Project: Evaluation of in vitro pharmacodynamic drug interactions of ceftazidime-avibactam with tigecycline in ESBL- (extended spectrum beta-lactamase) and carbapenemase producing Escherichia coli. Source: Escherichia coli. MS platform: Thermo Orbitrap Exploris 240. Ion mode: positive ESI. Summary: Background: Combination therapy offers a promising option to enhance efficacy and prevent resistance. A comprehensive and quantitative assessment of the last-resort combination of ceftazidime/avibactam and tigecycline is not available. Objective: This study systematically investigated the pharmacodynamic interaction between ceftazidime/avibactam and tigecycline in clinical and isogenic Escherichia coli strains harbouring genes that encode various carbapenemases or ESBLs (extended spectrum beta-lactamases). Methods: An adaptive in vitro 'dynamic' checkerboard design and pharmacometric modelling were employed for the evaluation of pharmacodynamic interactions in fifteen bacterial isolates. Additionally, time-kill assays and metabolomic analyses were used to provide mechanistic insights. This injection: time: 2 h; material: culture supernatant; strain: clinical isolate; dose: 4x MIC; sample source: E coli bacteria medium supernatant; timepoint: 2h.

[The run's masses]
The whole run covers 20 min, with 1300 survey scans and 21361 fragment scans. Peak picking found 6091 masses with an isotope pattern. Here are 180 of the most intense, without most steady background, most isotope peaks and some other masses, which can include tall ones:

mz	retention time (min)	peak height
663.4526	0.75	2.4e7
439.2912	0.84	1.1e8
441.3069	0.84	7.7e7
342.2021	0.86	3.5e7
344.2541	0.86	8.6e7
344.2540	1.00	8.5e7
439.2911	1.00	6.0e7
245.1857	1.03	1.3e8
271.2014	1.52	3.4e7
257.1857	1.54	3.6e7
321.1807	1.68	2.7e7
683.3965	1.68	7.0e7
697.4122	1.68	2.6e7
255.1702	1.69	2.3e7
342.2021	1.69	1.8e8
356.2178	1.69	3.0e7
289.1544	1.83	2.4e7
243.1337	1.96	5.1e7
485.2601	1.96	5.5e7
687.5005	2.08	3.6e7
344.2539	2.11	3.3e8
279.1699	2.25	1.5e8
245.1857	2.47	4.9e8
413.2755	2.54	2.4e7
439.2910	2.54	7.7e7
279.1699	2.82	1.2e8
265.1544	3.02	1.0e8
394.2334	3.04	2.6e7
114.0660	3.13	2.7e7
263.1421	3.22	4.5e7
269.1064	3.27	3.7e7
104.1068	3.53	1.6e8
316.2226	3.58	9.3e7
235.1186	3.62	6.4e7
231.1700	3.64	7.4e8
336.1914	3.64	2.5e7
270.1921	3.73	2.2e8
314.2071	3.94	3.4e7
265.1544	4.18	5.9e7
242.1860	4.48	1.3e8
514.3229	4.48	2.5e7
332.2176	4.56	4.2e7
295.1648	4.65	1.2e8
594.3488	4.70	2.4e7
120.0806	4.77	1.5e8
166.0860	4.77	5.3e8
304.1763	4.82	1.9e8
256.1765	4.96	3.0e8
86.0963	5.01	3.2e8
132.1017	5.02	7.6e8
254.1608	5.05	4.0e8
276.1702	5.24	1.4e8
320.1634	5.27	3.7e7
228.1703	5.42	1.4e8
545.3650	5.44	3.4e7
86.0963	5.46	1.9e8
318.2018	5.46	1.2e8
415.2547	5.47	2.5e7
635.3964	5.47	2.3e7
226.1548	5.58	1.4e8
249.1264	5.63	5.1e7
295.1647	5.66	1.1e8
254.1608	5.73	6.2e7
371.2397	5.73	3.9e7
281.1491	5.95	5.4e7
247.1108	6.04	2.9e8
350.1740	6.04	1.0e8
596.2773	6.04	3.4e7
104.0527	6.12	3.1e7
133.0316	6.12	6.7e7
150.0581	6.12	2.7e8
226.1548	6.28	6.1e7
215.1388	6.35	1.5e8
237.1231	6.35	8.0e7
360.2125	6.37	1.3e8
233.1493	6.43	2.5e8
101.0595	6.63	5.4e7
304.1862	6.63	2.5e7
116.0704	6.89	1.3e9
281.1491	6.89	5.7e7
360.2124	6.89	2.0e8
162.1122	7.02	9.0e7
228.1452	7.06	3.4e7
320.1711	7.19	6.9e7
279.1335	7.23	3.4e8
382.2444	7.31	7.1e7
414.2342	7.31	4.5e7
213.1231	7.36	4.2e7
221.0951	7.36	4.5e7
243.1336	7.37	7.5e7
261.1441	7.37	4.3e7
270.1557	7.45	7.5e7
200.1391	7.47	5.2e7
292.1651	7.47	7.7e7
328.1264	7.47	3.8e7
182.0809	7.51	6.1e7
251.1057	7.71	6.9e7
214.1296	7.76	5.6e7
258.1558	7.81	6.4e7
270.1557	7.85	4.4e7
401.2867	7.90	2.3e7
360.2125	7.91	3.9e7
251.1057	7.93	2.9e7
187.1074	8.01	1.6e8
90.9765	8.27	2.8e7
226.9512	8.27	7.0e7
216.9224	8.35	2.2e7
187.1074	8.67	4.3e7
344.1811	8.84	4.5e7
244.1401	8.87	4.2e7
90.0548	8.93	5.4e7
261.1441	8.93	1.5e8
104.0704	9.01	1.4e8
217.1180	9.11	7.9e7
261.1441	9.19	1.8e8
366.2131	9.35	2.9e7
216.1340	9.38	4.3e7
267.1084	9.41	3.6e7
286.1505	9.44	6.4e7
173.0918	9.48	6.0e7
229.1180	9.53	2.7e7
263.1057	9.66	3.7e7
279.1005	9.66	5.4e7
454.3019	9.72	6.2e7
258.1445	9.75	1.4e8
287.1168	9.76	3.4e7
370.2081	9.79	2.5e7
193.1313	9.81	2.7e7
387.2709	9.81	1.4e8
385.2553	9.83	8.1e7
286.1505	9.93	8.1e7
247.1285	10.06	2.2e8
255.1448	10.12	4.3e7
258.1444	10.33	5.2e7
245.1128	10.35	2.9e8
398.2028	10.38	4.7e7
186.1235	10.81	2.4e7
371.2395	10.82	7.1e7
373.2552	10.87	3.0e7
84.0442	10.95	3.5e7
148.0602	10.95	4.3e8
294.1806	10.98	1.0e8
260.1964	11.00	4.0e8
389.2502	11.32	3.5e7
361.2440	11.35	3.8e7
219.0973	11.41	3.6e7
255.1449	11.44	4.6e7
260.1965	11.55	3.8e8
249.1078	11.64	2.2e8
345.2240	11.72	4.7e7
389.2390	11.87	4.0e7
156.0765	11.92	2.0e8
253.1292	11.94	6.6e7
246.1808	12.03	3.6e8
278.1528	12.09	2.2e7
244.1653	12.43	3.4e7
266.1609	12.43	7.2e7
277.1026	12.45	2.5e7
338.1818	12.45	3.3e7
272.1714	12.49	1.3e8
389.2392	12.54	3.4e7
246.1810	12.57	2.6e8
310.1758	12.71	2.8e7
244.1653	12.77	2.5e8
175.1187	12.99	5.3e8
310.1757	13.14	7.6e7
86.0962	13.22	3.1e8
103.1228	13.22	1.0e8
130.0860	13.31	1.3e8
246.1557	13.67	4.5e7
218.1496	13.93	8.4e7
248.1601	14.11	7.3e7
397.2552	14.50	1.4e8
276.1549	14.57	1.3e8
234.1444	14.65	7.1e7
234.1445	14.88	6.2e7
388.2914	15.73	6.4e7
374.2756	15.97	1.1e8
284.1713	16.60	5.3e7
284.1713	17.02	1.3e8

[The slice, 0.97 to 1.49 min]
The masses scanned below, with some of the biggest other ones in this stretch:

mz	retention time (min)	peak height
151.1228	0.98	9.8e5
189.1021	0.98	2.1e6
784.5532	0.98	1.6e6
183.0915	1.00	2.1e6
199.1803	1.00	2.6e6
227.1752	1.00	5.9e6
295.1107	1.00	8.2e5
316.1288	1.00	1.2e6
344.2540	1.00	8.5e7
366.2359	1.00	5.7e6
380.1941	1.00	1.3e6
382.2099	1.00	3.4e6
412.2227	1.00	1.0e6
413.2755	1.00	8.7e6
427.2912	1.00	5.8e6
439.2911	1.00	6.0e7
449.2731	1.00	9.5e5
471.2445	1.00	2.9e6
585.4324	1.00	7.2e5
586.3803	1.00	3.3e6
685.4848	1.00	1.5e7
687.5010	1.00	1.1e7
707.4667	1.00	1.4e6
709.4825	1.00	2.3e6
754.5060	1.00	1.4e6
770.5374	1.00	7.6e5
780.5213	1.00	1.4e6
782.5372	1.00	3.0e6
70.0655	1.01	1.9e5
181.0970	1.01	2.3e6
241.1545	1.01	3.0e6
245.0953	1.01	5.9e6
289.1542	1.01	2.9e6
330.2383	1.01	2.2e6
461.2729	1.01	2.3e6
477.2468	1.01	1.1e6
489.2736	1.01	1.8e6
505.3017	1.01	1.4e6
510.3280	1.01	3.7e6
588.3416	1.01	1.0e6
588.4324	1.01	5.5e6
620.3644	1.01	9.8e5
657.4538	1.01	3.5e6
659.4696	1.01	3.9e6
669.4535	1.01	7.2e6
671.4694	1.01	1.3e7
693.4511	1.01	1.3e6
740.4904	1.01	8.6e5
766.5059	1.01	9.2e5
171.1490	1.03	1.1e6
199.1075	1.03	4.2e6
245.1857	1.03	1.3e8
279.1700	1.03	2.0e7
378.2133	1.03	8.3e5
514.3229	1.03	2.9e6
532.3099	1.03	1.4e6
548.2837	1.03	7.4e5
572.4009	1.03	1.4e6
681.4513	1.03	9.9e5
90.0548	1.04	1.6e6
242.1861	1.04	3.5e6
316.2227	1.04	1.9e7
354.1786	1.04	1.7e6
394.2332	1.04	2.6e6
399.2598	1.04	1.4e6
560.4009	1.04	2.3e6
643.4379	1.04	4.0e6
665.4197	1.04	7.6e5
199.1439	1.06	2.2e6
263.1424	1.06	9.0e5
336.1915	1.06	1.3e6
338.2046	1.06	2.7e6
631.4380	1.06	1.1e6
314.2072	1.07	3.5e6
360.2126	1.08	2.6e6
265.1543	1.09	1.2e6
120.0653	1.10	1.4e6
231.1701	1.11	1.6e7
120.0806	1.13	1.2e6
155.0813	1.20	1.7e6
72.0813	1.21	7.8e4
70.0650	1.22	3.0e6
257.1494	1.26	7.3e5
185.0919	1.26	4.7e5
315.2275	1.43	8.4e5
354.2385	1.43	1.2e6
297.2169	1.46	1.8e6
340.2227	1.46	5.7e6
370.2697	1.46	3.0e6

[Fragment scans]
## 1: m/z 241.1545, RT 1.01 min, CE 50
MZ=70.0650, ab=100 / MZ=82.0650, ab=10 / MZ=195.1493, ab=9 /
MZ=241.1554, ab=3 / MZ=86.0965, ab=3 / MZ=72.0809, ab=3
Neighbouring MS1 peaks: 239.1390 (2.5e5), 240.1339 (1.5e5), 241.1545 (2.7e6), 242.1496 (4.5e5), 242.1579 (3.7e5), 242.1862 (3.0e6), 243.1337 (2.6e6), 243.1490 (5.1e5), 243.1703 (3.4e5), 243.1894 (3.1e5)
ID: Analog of Pro-ile (CCC(C)C(NC(=O)C1CCCN1)C(=O)O); mass difference +12.0000, +C. Ion C12H21N2O3+, neutral C12H20N2O3. The scaffold is a hypothesis.
Peaks:
- 70.0650 C4H8N+
- 72.0809 C4H10N+
- 82.0650 C5H8N+
- 86.0965 C5H12N+
- 195.1493 C11H19N2O+ (CH2O2 lost)
- 241.1554 C12H21N2O3+ precursor

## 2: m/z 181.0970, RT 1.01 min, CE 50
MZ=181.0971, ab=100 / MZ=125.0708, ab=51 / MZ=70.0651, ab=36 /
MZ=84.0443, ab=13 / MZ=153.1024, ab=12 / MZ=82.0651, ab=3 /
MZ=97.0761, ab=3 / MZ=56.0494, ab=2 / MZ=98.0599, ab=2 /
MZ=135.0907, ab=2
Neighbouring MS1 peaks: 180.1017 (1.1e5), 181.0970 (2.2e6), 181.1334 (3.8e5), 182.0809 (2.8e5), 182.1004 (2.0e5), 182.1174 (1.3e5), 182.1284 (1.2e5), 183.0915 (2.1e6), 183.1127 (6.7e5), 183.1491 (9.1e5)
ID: Composition C9H13N2O2+; not identified further.
Peaks:
- 56.0494 C3H6N+
- 70.0651 C4H8N+
- 82.0651 C5H8N+ (C4H5NO2 lost)
- 84.0443 C4H6NO+ (C5H7NO lost)
- 97.0761 C5H9N2+ (C4H4O2 lost)
- 125.0708 C6H9N2O+ (C3H4O lost)
- 153.1024 C8H13N2O+ (CO lost)
- 181.0971 C9H13N2O2+ precursor

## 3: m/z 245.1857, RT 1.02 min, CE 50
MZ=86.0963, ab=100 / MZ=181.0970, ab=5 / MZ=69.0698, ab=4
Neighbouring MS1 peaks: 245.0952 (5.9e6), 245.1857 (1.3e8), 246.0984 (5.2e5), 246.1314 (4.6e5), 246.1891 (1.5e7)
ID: Composition C12H25N2O3+; not identified further. Possibly formed in the source.
Peaks:
- 69.0698 C5H9+
- 86.0963 C5H12N+

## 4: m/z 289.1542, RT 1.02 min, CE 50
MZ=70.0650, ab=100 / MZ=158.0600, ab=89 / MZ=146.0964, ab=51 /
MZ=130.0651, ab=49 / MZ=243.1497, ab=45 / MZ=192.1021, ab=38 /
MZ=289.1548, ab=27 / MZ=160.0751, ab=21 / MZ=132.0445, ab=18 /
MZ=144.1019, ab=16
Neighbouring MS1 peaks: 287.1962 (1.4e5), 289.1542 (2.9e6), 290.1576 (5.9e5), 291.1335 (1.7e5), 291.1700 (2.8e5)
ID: Ion C16H21N2O3+, likely [M+H]+ of C16H20N2O3; structure open.
Peaks:
- 70.0650 C4H8N+
- 130.0651 C9H8N+
- 132.0445 C8H6NO+
- 144.1019 C7H14NO2+
- 146.0964 C10H12N+
- 158.0600 C10H8NO+
- 160.0751 C10H10NO+
- 192.1021 C11H14NO2+ (C5H7NO lost)
- 243.1497 C15H19N2O+ (CH2O2 lost)
- 289.1548 C16H21N2O3+ precursor

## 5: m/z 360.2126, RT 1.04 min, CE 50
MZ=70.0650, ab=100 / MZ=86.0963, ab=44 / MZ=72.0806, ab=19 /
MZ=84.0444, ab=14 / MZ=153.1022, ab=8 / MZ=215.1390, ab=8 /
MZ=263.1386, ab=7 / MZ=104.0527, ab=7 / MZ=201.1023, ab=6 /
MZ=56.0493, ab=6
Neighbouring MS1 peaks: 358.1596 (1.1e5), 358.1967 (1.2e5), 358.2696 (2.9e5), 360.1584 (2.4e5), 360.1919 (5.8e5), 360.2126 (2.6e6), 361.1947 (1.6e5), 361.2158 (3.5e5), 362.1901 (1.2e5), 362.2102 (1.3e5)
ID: Ion C16H30N3O6+, likely [M+H]+ of C16H29N3O6; structure open.
Peaks:
- 56.0493 C3H6N+
- 70.0650 C4H8N+
- 72.0806 C4H10N+
- 84.0444 C4H6NO+
- 86.0963 C5H12N+
- 153.1022 C8H13N2O+
- 215.1390 C10H19N2O3+
- 263.1386 C14H19N2O3+

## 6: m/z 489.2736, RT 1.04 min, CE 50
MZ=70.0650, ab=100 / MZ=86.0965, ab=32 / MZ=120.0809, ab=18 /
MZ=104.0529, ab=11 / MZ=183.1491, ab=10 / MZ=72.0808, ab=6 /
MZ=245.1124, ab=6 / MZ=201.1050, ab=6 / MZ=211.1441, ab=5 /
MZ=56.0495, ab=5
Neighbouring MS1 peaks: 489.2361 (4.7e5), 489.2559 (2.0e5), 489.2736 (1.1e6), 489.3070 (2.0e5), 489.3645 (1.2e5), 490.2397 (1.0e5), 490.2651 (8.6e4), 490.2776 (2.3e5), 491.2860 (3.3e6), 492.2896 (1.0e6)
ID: Level 4: C22H41N4O6S+.
Peaks:
- 56.0495 C3H6N+
- 70.0650 C4H8N+
- 72.0808 C4H10N+
- 86.0965 C5H12N+
- 104.0529 C4H10NS+
- 120.0809 C8H10N+
- 183.1491 C10H19N2O+
- 201.1050 C9H17N2OS+
- 211.1441 C11H19N2O2+
- 245.1124 C10H17N2O5+

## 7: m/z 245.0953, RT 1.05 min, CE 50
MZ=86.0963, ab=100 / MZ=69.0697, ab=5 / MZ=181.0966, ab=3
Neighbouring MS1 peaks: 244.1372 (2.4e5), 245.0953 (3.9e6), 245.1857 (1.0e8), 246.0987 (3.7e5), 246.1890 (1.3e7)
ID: Ion C10H17N2O3S+, likely [M+H]+ of C10H16N2O3S; structure open. The spectrum may be mixed.
Chance of each structure for C10H16N2O3S [M+H]+:
- Cyclo(L-Pro-OMet), C[S+]([O-])CCC1NC(=O)C2CCCN2C1=O 0.15
- none of these 0.85
Peaks:
- 69.0697 C5H9+
- 86.0963 C5H12N+

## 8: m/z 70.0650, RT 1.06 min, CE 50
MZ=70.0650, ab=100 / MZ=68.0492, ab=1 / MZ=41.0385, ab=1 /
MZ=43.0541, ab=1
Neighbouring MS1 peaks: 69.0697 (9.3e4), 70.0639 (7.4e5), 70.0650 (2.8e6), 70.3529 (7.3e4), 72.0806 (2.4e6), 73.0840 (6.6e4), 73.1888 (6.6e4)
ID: Comes out with scan 4, which has this ion among its fragments, so it may be a piece formed before the scan. From this scan alone: Composition C4H8N+; not identified further.
Peaks:
- 41.0385 C3H5+ (CH3N lost)
- 43.0541 C3H7+ (HCN lost)
- 70.0650 C4H8N+ precursor

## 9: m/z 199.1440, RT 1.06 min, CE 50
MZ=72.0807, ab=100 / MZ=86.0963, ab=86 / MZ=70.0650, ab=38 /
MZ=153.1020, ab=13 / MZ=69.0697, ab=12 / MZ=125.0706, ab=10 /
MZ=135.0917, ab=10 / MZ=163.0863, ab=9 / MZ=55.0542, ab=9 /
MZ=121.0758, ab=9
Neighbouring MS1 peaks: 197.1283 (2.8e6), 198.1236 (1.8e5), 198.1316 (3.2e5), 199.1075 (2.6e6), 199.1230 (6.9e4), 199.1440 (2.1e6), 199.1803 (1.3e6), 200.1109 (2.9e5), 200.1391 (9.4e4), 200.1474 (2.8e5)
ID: Composition C10H19N2O2+; not identified further.
Chance of each structure for C10H18N2O2 [M+H]+:
- 3,6-Diisopropylpiperazine-2,5-dione, CC(C)C1NC(=O)C(C(C)C)NC1=O 0.22
- 3-propan-2-yl-6-propylpiperazine-2,5-dione, CCCC1NC(=O)C(C(C)C)NC1=O 0.14
- none of these 0.64
Peaks:
- 55.0542 C4H7+
- 69.0697 C5H9+
- 70.0650 C4H8N+
- 72.0807 C4H10N+
- 86.0963 C5H12N+
- 121.0758 C7H9N2+
- 125.0706 C6H9N2O+ (C4H10O lost)
- 135.0917 C8H11N2+
- 153.1020 C8H13N2O+ (C2H6O lost)

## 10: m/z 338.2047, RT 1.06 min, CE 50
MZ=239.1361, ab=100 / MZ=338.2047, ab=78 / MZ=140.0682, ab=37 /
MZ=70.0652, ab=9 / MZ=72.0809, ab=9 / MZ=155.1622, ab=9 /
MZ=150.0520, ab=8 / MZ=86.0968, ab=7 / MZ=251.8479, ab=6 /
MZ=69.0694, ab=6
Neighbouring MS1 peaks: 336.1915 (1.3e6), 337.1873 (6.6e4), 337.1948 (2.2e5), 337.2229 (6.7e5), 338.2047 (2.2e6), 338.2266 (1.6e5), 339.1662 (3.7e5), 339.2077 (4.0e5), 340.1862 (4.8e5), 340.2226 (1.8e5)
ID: Ion C15H29N3NaO4+, likely [M+Na]+ of C15H29N3O4; structure open.
Chance of each structure for C15H29N3O4 [M+Na]+:
- CC(C)C(N)C(=O)NC(C(=O)NC(C(=O)O)C(C)C)C(C)C 0.35
- none of these 0.65
Peaks:
- 69.0694 C5H9+
- 70.0652 C4H8N+
- 72.0809 C4H10N+
- 86.0968 C5H12N+
- 140.0682 C5H11NNaO2+
- 150.0520 C6H9NNaO2+
- 239.1361 C10H20N2NaO3+ (C5H9NO lost)
- 338.2047 C15H29N3NaO4+ precursor

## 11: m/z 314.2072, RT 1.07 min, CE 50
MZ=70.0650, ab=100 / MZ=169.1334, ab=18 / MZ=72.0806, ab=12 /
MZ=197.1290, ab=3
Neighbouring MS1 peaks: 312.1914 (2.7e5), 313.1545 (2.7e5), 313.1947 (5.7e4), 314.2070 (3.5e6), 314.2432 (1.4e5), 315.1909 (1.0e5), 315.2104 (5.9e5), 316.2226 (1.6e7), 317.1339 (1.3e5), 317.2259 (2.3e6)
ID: Tentatively Pro-Val-Val, CC(C)C(NC(=O)C(NC(=O)C1CCCN1)C(C)C)C(=O)O or a related isomer (C15H27N3O4, [M+H]+).
Peaks:
- 70.0650 C4H8N+
- 72.0806 C4H10N+
- 169.1334 C9H17N2O+

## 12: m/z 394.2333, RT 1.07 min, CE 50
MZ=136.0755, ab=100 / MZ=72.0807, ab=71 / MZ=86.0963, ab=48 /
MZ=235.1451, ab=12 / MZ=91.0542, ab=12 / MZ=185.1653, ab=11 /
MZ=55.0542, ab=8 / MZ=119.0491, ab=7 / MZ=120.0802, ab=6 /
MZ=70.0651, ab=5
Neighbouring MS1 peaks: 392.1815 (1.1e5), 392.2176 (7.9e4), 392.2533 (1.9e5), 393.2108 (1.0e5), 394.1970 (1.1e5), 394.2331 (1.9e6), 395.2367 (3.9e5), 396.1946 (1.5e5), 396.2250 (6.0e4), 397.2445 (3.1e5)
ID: Tentatively Tyr-Val-Leu, CC(C)CC(NC(=O)C(NC(=O)C(N)Cc1ccc(O)cc1)C(C)C)C(=O)O or a related isomer (C20H31N3O5, [M+H]+).
Chance of each structure for C20H31N3O5 [M+H]+:
- Tyr-Val-Leu, CC(C)CC(NC(=O)C(NC(=O)C(N)Cc1ccc(O)cc1)C(C)C)C(=O)O 0.25
- Tyr-Val-Ile, CCC(C)C(NC(=O)C(NC(=O)C(N)Cc1ccc(O)cc1)C(C)C)C(=O)O 0.07
- none of these 0.68
Peaks:
- 55.0542 C4H7+
- 70.0651 C4H8N+
- 72.0807 C4H10N+
- 86.0963 C5H12N+
- 91.0542 C7H7+
- 119.0491 C8H7O+
- 120.0802 C8H10N+
- 136.0755 C8H10NO+
- 185.1653 C10H21N2O+

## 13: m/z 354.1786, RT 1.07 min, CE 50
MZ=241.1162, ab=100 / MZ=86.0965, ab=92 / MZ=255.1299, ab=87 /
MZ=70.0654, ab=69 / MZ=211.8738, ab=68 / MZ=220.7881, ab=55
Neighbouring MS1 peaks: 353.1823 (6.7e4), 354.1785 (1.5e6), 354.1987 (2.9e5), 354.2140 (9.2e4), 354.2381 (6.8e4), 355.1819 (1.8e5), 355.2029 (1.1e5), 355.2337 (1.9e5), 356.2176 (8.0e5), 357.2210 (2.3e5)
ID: Elutes with scan 10, and together they fit one molecule, C15H29N3O4, as [M+Na]+ there and [M+K]+ here. The ion is then C15H29KN3O4+.

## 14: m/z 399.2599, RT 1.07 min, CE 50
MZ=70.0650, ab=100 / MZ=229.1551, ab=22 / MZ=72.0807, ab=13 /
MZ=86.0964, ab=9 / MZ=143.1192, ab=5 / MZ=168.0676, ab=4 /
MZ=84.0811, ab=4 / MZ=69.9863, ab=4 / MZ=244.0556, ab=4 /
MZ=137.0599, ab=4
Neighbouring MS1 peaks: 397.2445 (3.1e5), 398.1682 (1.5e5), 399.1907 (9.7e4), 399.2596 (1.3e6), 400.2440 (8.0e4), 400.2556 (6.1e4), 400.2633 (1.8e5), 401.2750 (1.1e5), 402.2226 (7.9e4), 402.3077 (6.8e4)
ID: Tentatively CCC(C)C(NC(=O)C1CCCN1C(=O)C(NC(=O)C(C)N)C(C)C)C(=O)O or a related isomer (C19H34N4O5, [M+H]+).
Chance of each structure for C19H34N4O5 [M+H]+:
- CCC(C)C(NC(=O)C1CCCN1C(=O)C(NC(=O)C(C)N)C(C)C)C(=O)O 0.19
- CC(C)CC(NC(=O)C1CCCN1C(=O)C(NC(=O)C(C)N)C(C)C)C(=O)O (in silico) 0.03
- none of these 0.78
Peaks:
- 70.0650 C4H8N+
- 72.0807 C4H10N+
- 84.0811 C5H10N+
- 86.0964 C5H12N+
- 229.1551 C11H21N2O3+

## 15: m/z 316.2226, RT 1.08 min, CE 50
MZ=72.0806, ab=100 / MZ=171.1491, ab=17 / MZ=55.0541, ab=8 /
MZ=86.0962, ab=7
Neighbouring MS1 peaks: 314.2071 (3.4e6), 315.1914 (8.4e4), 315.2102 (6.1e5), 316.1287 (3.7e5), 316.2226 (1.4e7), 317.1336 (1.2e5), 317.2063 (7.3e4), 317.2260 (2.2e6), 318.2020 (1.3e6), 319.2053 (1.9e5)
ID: Comes out with scan 10, and the two masses fit one molecule, C15H29N3O4, as [M+Na]+ there and [M+H]+ here. [M+H]+ of C15H29N3O4; probably CC(C)C(N)C(=O)NC(C(=O)NC(C(=O)O)C(C)C)C(C)C or a near isomer.
Peaks:
- 55.0541 C4H7+
- 72.0806 C4H10N+
- 86.0962 C5H12N+
- 171.1491 C9H19N2O+

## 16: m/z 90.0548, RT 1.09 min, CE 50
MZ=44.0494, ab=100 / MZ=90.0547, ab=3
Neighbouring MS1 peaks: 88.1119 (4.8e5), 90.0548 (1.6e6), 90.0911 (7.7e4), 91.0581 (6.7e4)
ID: Ion C3H8NO2+, likely [M+H]+ of C3H7NO2; structure open. A better scan would help confirm this.
Chance of each structure for C3H7NO2 [M+H]+:
- Alanine, CC(N)C(=O)O 0.31
- beta-Alanine, NCCC(=O)O 0.03
- Sarcosine, CNCC(=O)O 0.03
- none of these 0.63
Peaks:
- 44.0494 C2H6N+ (CH2O2 lost)
- 90.0547 C3H8NO2+ precursor

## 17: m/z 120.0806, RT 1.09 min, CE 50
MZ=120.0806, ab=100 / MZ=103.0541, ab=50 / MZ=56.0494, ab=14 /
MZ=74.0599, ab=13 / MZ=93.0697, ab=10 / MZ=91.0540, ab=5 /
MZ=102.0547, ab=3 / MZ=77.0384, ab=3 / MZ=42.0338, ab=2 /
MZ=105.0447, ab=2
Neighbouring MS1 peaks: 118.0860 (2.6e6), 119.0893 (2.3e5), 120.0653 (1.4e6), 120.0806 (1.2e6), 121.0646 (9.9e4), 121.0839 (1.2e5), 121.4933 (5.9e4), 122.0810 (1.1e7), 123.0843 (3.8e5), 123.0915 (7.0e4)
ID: Composition C8H10N+; not identified further. Possibly formed in the source.
Peaks:
- 42.0338 C2H4N+ (C6H6 lost)
- 56.0494 C3H6N+ (C5H4 lost)
- 77.0384 C6H5+ (C2H5N lost)
- 91.0540 C7H7+ (CH3N lost)
- 93.0697 C7H9+ (HCN lost)
- 103.0541 C8H7+ (NH3 lost)
- 120.0806 C8H10N+ precursor

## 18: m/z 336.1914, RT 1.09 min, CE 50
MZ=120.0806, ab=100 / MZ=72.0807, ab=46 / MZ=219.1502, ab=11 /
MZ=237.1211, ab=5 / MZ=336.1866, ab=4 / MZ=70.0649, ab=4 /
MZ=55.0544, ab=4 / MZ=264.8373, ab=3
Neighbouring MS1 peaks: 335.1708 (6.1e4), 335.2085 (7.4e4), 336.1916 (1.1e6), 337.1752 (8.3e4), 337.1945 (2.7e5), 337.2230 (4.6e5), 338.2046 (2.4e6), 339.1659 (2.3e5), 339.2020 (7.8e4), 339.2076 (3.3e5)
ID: Ion C17H26N3O4+, likely [M+H]+ of C17H25N3O4; structure open.
Peaks:
- 72.0807 C4H10N+
- 120.0806 C8H10N+

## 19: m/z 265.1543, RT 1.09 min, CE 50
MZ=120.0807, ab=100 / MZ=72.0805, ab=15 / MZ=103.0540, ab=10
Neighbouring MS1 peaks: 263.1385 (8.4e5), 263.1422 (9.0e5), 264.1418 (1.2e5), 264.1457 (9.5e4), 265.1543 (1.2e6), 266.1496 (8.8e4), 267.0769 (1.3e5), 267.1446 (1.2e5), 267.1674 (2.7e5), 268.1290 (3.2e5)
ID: [M+H]+ of C14H20N2O3; probably Phenylalanylvaline, CC(C)C(NC(=O)C(N)Cc1ccccc1)C(=O)O or a near isomer. Likely class: Carboxylic acids and derivatives.
Peaks:
- 72.0805 C4H10N+
- 103.0540 C8H7+
- 120.0807 C8H10N+

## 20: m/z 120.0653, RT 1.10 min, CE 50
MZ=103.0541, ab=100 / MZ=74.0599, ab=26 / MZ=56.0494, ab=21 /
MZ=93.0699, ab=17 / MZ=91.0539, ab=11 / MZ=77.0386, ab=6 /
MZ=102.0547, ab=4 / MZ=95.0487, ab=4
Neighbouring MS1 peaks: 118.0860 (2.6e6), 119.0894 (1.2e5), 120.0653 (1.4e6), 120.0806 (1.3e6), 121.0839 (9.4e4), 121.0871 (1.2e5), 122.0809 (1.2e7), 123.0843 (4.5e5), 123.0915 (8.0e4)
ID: Composition C4H10NO3+; not identified further.

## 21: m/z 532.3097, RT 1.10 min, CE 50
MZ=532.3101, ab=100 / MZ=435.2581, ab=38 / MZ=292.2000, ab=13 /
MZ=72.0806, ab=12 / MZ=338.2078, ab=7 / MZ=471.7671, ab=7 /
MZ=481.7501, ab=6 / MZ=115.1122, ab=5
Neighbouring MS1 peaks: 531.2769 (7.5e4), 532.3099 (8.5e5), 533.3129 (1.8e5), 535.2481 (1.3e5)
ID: Ion C25H43N5NaO6+, likely [M+Na]+ of C25H43N5O6; structure open.
Chance of each structure for C25H43N5O6 [M+Na]+:
- CC(C)C(N)C(=O)NC(C(=O)NC(C(=O)N1CCCC1C(=O)N1CCCC1C(=O)O)C(C)C)C(C)C 0.06
- CC(C)CC(N)C(=O)NC(C)C(=O)NC(CC(C)C)C(=O)N1CCCC1C(=O)N1CCCC1C(=O)O 0.06
- CCC(C)C(NC(=O)C(C)N)C(=O)NC(CC(C)C)C(=O)N1CCCC1C(=O)N1CCCC1C(=O)O 0.03
- none of these 0.85
Peaks:
- 72.0806 C4H10N+
- 115.1122 C7H15O+
- 292.2000 C14H27N3NaO2+
- 435.2581 C20H36N4NaO5+ (C5H7NO lost)
- 532.3101 C25H43N5NaO6+ precursor

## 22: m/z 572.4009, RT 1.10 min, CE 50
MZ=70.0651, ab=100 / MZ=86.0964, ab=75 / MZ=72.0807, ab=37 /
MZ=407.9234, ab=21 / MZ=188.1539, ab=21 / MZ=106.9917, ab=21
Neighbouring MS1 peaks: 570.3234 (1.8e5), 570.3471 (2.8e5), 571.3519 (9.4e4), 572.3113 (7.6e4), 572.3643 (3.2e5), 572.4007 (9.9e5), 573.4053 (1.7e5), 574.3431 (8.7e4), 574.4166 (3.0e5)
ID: Small ions: 86.0964 C5H12N+, 72.0807 C4H10N+, 70.0651 C4H8N+. Commonly read as 86.0964 (leucine or isoleucine immonium), 70.0651 (proline immonium), though other structures fit. No formula scored well. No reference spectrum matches.

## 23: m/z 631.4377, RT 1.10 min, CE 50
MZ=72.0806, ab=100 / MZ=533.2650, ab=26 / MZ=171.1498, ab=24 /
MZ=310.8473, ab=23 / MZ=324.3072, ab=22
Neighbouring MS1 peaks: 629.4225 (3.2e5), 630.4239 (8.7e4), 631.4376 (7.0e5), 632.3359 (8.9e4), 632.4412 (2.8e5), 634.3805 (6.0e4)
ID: Comes out with scan 15, and the two masses fit one molecule, C15H29N3O4, as [M+H]+ there and [2M+H]+ here. That would make the ion C30H59N6O8+.
Peaks:
- 72.0806 C4H10N+
- 171.1498 C9H19N2O+

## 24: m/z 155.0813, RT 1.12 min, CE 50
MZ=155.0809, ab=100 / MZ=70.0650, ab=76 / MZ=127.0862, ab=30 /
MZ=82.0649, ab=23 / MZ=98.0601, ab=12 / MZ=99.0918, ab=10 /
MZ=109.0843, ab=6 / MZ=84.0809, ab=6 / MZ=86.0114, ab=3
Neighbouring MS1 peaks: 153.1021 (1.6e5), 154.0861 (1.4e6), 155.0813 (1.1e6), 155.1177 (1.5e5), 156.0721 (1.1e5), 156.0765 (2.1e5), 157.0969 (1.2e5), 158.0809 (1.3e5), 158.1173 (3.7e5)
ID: Composition C7H11N2O2+; not identified further. Possibly formed in the source.
Peaks:
- 70.0650 C4H8N+ (C3H3NO2 lost)
- 82.0649 C5H8N+ (C2H3NO2 lost)
- 84.0809 C5H10N+ (C2HNO2 lost)
- 98.0601 C5H8NO+ (C2H3NO lost)
- 99.0918 C5H11N2+ (C2O2 lost)
- 127.0862 C6H11N2O+ (CO lost)
- 155.0809 C7H11N2O2+ precursor

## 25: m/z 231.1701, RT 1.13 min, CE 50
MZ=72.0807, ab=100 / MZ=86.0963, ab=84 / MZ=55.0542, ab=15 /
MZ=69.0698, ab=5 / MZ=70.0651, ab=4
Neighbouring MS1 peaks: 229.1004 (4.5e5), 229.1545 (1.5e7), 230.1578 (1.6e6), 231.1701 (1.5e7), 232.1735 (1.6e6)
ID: ValylIsoleucine, C11H22N2O3, [M+H]+, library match (level 2). SMILES CCC(C)C(NC(=O)C(N)C(C)C)C(=O)O No standard was run, so an isomer is possible.
Peaks:
- 55.0542 C4H7+
- 70.0651 C4H8N+
- 72.0807 C4H10N+
- 86.0963 C5H12N+

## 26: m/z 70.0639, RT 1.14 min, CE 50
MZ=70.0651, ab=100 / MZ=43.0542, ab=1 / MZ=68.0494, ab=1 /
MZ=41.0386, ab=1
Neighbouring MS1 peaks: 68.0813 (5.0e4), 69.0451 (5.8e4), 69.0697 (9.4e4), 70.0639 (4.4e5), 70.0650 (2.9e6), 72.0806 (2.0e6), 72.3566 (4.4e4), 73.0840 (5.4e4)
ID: Comes out with scan 4, whose fragments include this mass, so it may be a piece formed before the scan. Going by this scan only: Tentative composition C4H8N+.
Peaks:
- 41.0386 C3H5+ (CH3N lost)
- 43.0542 C3H7+ (HCN lost)
- 70.0651 C4H8N+ precursor

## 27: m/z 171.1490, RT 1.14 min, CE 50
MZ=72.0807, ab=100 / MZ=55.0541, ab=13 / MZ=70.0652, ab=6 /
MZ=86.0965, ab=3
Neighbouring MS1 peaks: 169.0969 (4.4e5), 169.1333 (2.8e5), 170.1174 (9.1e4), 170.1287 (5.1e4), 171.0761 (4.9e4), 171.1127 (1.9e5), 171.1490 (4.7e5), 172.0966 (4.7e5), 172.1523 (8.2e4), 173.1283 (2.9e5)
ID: Composition C9H19N2O+; not identified further.
Peaks:
- 55.0541 C4H7+
- 70.0652 C4H8N+
- 72.0807 C4H10N+ (C5H9NO lost)

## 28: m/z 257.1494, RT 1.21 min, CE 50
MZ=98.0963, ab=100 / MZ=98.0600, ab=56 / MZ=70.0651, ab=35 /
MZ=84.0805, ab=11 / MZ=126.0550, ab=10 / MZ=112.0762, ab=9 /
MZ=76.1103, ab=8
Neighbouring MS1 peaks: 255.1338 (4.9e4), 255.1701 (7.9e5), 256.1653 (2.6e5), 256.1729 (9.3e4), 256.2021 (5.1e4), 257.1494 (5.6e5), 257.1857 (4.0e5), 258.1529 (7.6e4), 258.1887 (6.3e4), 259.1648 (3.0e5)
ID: Ion C12H21N2O4+, likely [M+H]+ of C12H20N2O4; structure open.
Chance of each structure for C12H20N2O4 [M+H]+:
- CCC(C)C(NC(=O)CN1CCCC1=O)C(=O)O 0.10
- CC(C)CC(NC(=O)C1CCCN1C=O)C(=O)O (in silico) 0.06
- CCC(C)C(NC(=O)C1CCCN1C=O)C(=O)O (in silico) 0.05
- CC(C)CC(NC(=O)CN1CCCC1=O)C(=O)O 0.03
- none of these 0.76
Peaks:
- 70.0651 C4H8N+
- 84.0805 C5H10N+
- 98.0600 C5H8NO+
- 98.0963 C6H12N+
- 112.0762 C6H10NO+
- 126.0550 C6H8NO2+

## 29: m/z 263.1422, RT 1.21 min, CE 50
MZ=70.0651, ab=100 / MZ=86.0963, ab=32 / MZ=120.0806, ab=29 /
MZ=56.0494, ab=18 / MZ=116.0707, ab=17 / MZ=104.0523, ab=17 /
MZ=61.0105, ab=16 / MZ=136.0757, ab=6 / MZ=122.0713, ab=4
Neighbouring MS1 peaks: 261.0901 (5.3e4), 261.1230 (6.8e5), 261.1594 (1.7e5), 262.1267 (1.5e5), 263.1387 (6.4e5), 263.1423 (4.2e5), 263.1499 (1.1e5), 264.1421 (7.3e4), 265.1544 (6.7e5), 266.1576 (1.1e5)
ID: Ion C11H23N2O3S+, likely [M+H]+ of C11H22N2O3S; structure open.
Chance of each structure for C11H22N2O3S [M+H]+:
- methionylisoleucine, CCC(C)C(NC(=O)C(N)CCSC)C(=O)O 0.42
- none of these 0.58
Peaks:
- 56.0494 C3H6N+
- 61.0105 C2H5S+
- 70.0651 C4H8N+
- 86.0963 C5H12N+
- 104.0523 C4H10NS+
- 116.0707 C5H10NO2+
- 120.0806 C8H10N+
- 136.0757 C8H10NO+

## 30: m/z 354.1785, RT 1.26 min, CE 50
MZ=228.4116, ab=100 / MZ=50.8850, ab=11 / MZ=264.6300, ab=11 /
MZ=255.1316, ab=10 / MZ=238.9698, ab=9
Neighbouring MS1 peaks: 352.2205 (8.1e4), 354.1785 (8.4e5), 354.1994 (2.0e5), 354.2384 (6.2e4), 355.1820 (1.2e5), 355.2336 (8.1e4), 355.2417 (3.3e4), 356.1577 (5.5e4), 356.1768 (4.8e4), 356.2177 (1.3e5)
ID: Elutes with scan 15, and the two masses fit one molecule, C15H29N3O4, as [M+H]+ there and [M+K]+ here. The ion is then C15H29KN3O4+.

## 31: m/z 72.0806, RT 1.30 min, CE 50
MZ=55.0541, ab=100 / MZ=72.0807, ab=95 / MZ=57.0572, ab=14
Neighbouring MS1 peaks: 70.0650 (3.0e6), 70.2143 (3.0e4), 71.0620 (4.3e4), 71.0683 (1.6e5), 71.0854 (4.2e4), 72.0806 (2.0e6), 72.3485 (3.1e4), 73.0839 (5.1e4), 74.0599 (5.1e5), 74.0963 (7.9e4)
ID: Composition C4H10N+; not identified further.
Peaks:
- 55.0541 C4H7+ (NH3 lost)
- 72.0807 C4H10N+ precursor

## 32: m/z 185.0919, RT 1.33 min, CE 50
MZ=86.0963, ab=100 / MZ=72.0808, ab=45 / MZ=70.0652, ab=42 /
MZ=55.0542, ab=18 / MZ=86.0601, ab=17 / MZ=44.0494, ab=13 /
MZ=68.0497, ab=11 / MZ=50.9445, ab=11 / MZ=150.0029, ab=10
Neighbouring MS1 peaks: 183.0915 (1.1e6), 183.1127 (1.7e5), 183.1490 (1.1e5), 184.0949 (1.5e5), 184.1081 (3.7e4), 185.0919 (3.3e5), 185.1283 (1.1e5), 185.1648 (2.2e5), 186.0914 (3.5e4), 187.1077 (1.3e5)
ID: Composition C8H13N2O3+; not identified further.
Peaks:
- 44.0494 C2H6N+
- 55.0542 C4H7+
- 68.0497 C4H6N+
- 70.0652 C4H8N+
- 72.0808 C4H10N+
- 86.0601 C4H8NO+ (C4H5NO2 lost)
- 86.0963 C5H12N+ (C3HNO3 lost)

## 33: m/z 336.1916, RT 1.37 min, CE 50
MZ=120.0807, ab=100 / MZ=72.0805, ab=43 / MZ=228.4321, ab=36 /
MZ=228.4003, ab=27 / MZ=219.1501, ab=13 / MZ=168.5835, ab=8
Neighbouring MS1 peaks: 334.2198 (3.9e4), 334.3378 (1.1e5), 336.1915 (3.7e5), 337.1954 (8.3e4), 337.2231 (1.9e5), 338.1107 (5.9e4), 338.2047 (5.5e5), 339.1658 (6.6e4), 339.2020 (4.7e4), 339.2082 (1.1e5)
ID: Ion C17H26N3O4+, likely [M+H]+ of C17H25N3O4; structure open.
Chance of each structure for C17H25N3O4 [M+H]+:
- Phe-Val-Ala, CC(NC(=O)C(NC(=O)C(N)Cc1ccccc1)C(C)C)C(=O)O 0.12
- Val-Phe-Ala, CC(NC(=O)C(Cc1ccccc1)NC(=O)C(N)C(C)C)C(=O)O 0.08
- none of these 0.80
Peaks:
- 72.0805 C4H10N+
- 120.0807 C8H10N+

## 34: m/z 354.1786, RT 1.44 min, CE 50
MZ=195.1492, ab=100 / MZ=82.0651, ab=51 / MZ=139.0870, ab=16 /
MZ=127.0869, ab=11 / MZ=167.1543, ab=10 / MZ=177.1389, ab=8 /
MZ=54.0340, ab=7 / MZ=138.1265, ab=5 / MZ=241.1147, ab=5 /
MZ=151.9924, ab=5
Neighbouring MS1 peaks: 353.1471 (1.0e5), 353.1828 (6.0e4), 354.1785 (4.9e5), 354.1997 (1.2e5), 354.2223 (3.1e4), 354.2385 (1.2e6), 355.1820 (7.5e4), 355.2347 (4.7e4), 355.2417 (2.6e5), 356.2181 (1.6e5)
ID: This mass peaks at the same time as that of scan 15, and the two masses fit one molecule, C15H29N3O4, as [M+H]+ there and [M+K]+ here. That would make the ion C15H29KN3O4+.
Peaks:
- 54.0340 C3H4N+
- 82.0651 C5H8N+
- 127.0869 C6H11N2O+
- 139.0870 C7H11N2O+
- 167.1543 C10H19N2+
- 177.1389 C11H17N2+
- 195.1492 C11H19N2O+

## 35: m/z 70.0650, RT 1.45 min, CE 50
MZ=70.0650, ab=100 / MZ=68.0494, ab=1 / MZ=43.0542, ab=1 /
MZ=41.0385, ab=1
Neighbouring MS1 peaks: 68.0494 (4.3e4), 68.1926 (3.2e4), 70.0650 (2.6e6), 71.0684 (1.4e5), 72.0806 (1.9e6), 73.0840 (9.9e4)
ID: Composition C4H8N+; not identified further. Possibly formed in the source.
Peaks:
- 41.0385 C3H5+ (CH3N lost)
- 43.0542 C3H7+ (HCN lost)
- 70.0650 C4H8N+ precursor

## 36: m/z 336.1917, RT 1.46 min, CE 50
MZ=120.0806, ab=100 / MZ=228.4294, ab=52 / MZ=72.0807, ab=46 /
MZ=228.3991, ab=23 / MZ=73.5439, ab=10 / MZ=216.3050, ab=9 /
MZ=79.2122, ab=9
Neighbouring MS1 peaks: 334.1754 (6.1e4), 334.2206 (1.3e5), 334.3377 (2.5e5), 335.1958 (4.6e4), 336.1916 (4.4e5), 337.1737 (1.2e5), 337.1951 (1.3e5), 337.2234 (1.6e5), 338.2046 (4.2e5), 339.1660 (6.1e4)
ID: Tentative composition C17H26N3O4+.
Chance of each structure for C17H25N3O4 [M+H]+:
- Phe-Val-Ala, CC(NC(=O)C(NC(=O)C(N)Cc1ccccc1)C(C)C)C(=O)O 0.07
- Phe-Ala-Val, CC(NC(=O)C(N)Cc1ccccc1)C(=O)NC(C(=O)O)C(C)C 0.04
- none of these 0.89
Peaks:
- 72.0807 C4H10N+
- 120.0806 C8H10N+

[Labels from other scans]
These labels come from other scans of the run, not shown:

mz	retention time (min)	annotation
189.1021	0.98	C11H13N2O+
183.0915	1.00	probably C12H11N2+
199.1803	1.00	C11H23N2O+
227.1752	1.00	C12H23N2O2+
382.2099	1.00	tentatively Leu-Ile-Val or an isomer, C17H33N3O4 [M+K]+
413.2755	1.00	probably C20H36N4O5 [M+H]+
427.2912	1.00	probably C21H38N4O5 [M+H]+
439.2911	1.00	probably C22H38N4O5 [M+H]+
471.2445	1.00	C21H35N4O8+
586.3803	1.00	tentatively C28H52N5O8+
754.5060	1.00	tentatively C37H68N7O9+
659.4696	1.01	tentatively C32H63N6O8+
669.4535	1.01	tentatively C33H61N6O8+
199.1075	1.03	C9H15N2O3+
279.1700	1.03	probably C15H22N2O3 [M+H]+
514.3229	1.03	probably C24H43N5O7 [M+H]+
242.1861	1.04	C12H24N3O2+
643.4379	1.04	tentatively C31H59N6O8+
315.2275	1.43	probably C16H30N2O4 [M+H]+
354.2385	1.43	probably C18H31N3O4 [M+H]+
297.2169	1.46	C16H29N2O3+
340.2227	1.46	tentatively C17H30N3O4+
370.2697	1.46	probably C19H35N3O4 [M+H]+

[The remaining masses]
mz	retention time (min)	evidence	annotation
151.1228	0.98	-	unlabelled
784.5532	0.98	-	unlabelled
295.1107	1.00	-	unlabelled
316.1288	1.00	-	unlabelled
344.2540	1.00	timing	probably [M+H]+ of the molecule that gives 382.2099 (tentatively Leu-Ile-Val or an isomer)
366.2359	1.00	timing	probably [M+Na]+ of the molecule that gives 382.2099 (tentatively Leu-Ile-Val or an isomer)
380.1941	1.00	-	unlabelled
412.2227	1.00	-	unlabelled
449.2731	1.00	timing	probably [M+Na]+ of the molecule that gives 427.2912 (C21H38N4O5)
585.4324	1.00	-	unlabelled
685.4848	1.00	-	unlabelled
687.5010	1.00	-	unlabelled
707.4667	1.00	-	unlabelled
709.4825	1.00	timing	probably [2M+Na]+ of the molecule that gives 382.2099 (tentatively Leu-Ile-Val or an isomer)
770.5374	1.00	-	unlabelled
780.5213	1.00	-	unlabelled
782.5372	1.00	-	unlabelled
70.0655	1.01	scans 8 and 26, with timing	C4H8N+, probably an in-source fragment of the molecule that gives 289.1542 (C16H20N2O3)
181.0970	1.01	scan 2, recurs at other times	C9H13N2O2+ (perhaps background, or a peak's tail)
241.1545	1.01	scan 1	C12H21N2O3+
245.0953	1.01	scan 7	probably C10H16N2O3S [M+H]+ (the spectrum may be mixed)
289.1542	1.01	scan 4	probably C16H20N2O3 [M+H]+
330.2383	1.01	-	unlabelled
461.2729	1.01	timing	probably [M+Na]+ of the molecule that gives 439.2911 (C22H38N4O5)
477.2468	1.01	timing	probably [M+K]+ of the molecule that gives 439.2911 (C22H38N4O5)
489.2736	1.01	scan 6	C22H41N4O6S+
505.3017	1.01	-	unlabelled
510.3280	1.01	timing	probably [M+H]+ of the molecule that gives 532.3099 (C25H43N5O6)
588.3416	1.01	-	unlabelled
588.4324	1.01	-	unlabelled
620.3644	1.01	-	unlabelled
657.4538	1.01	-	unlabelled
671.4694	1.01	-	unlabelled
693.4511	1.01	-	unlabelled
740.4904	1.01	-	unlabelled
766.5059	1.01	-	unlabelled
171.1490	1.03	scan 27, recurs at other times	C9H19N2O+ (perhaps background, or a peak's tail)
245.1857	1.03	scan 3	C12H25N2O3+
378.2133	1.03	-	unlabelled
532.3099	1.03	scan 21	probably C25H43N5O6 [M+Na]+
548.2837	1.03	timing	probably [M+K]+ of the molecule that gives 532.3099 (C25H43N5O6)
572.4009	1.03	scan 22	unlabelled
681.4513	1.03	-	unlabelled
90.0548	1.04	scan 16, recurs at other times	probably C3H7NO2 [M+H]+ (perhaps background, or a peak's tail)
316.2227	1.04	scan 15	likely CC(C)C(N)C(=O)NC(C(=O)NC(C(=O)O)C(C)C)C(C)C or an isomer, C15H29N3O4 [M+H]+
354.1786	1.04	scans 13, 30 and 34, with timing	probably [M+K]+ of the molecule that gives 316.2227 (likely CC(C)C(N)C(=O)NC(C(=O)NC(C(=O)O)C(C)C)C(C)C or an isomer)
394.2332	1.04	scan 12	tentatively Tyr-Val-Leu or an isomer, C20H31N3O5 [M+H]+
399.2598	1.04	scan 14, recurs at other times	tentatively CCC(C)C(NC(=O)C1CCCN1C(=O)C(NC(=O)C(C)N)C(C)C)C(=O)O or an isomer, C19H34N4O5 [M+H]+ (perhaps background, or a peak's tail)
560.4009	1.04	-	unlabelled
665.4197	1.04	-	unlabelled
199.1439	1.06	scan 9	C10H19N2O2+
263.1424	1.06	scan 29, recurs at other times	probably C11H22N2O3S [M+H]+ (perhaps background, or a peak's tail)
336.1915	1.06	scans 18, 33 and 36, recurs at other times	probably C17H25N3O4 [M+H]+ (perhaps background, or a peak's tail)
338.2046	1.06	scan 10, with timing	probably [M+Na]+ of the molecule that gives 316.2227 (likely CC(C)C(N)C(=O)NC(C(=O)NC(C(=O)O)C(C)C)C(C)C or an isomer)
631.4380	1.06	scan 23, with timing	probably [2M+H]+ of the molecule that gives 316.2227 (likely CC(C)C(N)C(=O)NC(C(=O)NC(C(=O)O)C(C)C)C(C)C or an isomer)
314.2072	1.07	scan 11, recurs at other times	tentatively Pro-Val-Val or an isomer, C15H27N3O4 [M+H]+ (perhaps background, or a peak's tail)
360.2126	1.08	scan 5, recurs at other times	probably C16H29N3O6 [M+H]+ (perhaps background, or a peak's tail)
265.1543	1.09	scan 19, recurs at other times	likely Phenylalanylvaline or an isomer, C14H20N2O3 [M+H]+ (perhaps background, or a peak's tail)
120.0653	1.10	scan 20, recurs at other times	probably C4H10NO3+ (perhaps background, or a peak's tail)
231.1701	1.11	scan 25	putatively ValylIsoleucine or an isomer, C11H22N2O3 [M+H]+
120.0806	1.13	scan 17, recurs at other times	C8H10N+ (perhaps background, or a peak's tail)
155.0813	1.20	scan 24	C7H11N2O2+
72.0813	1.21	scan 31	C4H10N+
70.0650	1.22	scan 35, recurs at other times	C4H8N+ (perhaps background, or a peak's tail)
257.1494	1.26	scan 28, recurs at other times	probably C12H20N2O4 [M+H]+ (perhaps background, or a peak's tail)
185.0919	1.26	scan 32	C8H13N2O3+

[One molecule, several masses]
- At 1.00 min, 4 masses probably come from one molecule, tentatively Leu-Ile-Val or an isomer (C17H33N3O4): 382.2099 [M+K]+, 344.2540 [M+H]+, 366.2359 [M+Na]+ and 709.4825 [2M+Na]+.
- At 1.00 min, 3 masses probably come from one molecule, C22H38N4O5: 439.2911 [M+H]+, 461.2729 [M+Na]+ and 477.2468 [M+K]+.
- At 1.00 min, 2 masses probably come from one molecule, C21H38N4O5: 427.2912 [M+H]+ and 449.2731 [M+Na]+.
- At 1.01 min, 2 masses probably come from one molecule, C16H20N2O3: 289.1542 [M+H]+ and 70.0655 fragment.
- At 1.03 min, 3 masses probably come from one molecule, C25H43N5O6: 532.3099 [M+Na]+, 510.3280 [M+H]+ and 548.2837 [M+K]+.
- At 1.04 min, 4 masses probably come from one molecule, likely CC(C)C(N)C(=O)NC(C(=O)NC(C(=O)O)C(C)C)C(C)C or an isomer (C15H29N3O4): 316.2227 [M+H]+, 338.2046 [M+Na]+, 354.1786 [M+K]+ and 631.4380 [2M+H]+.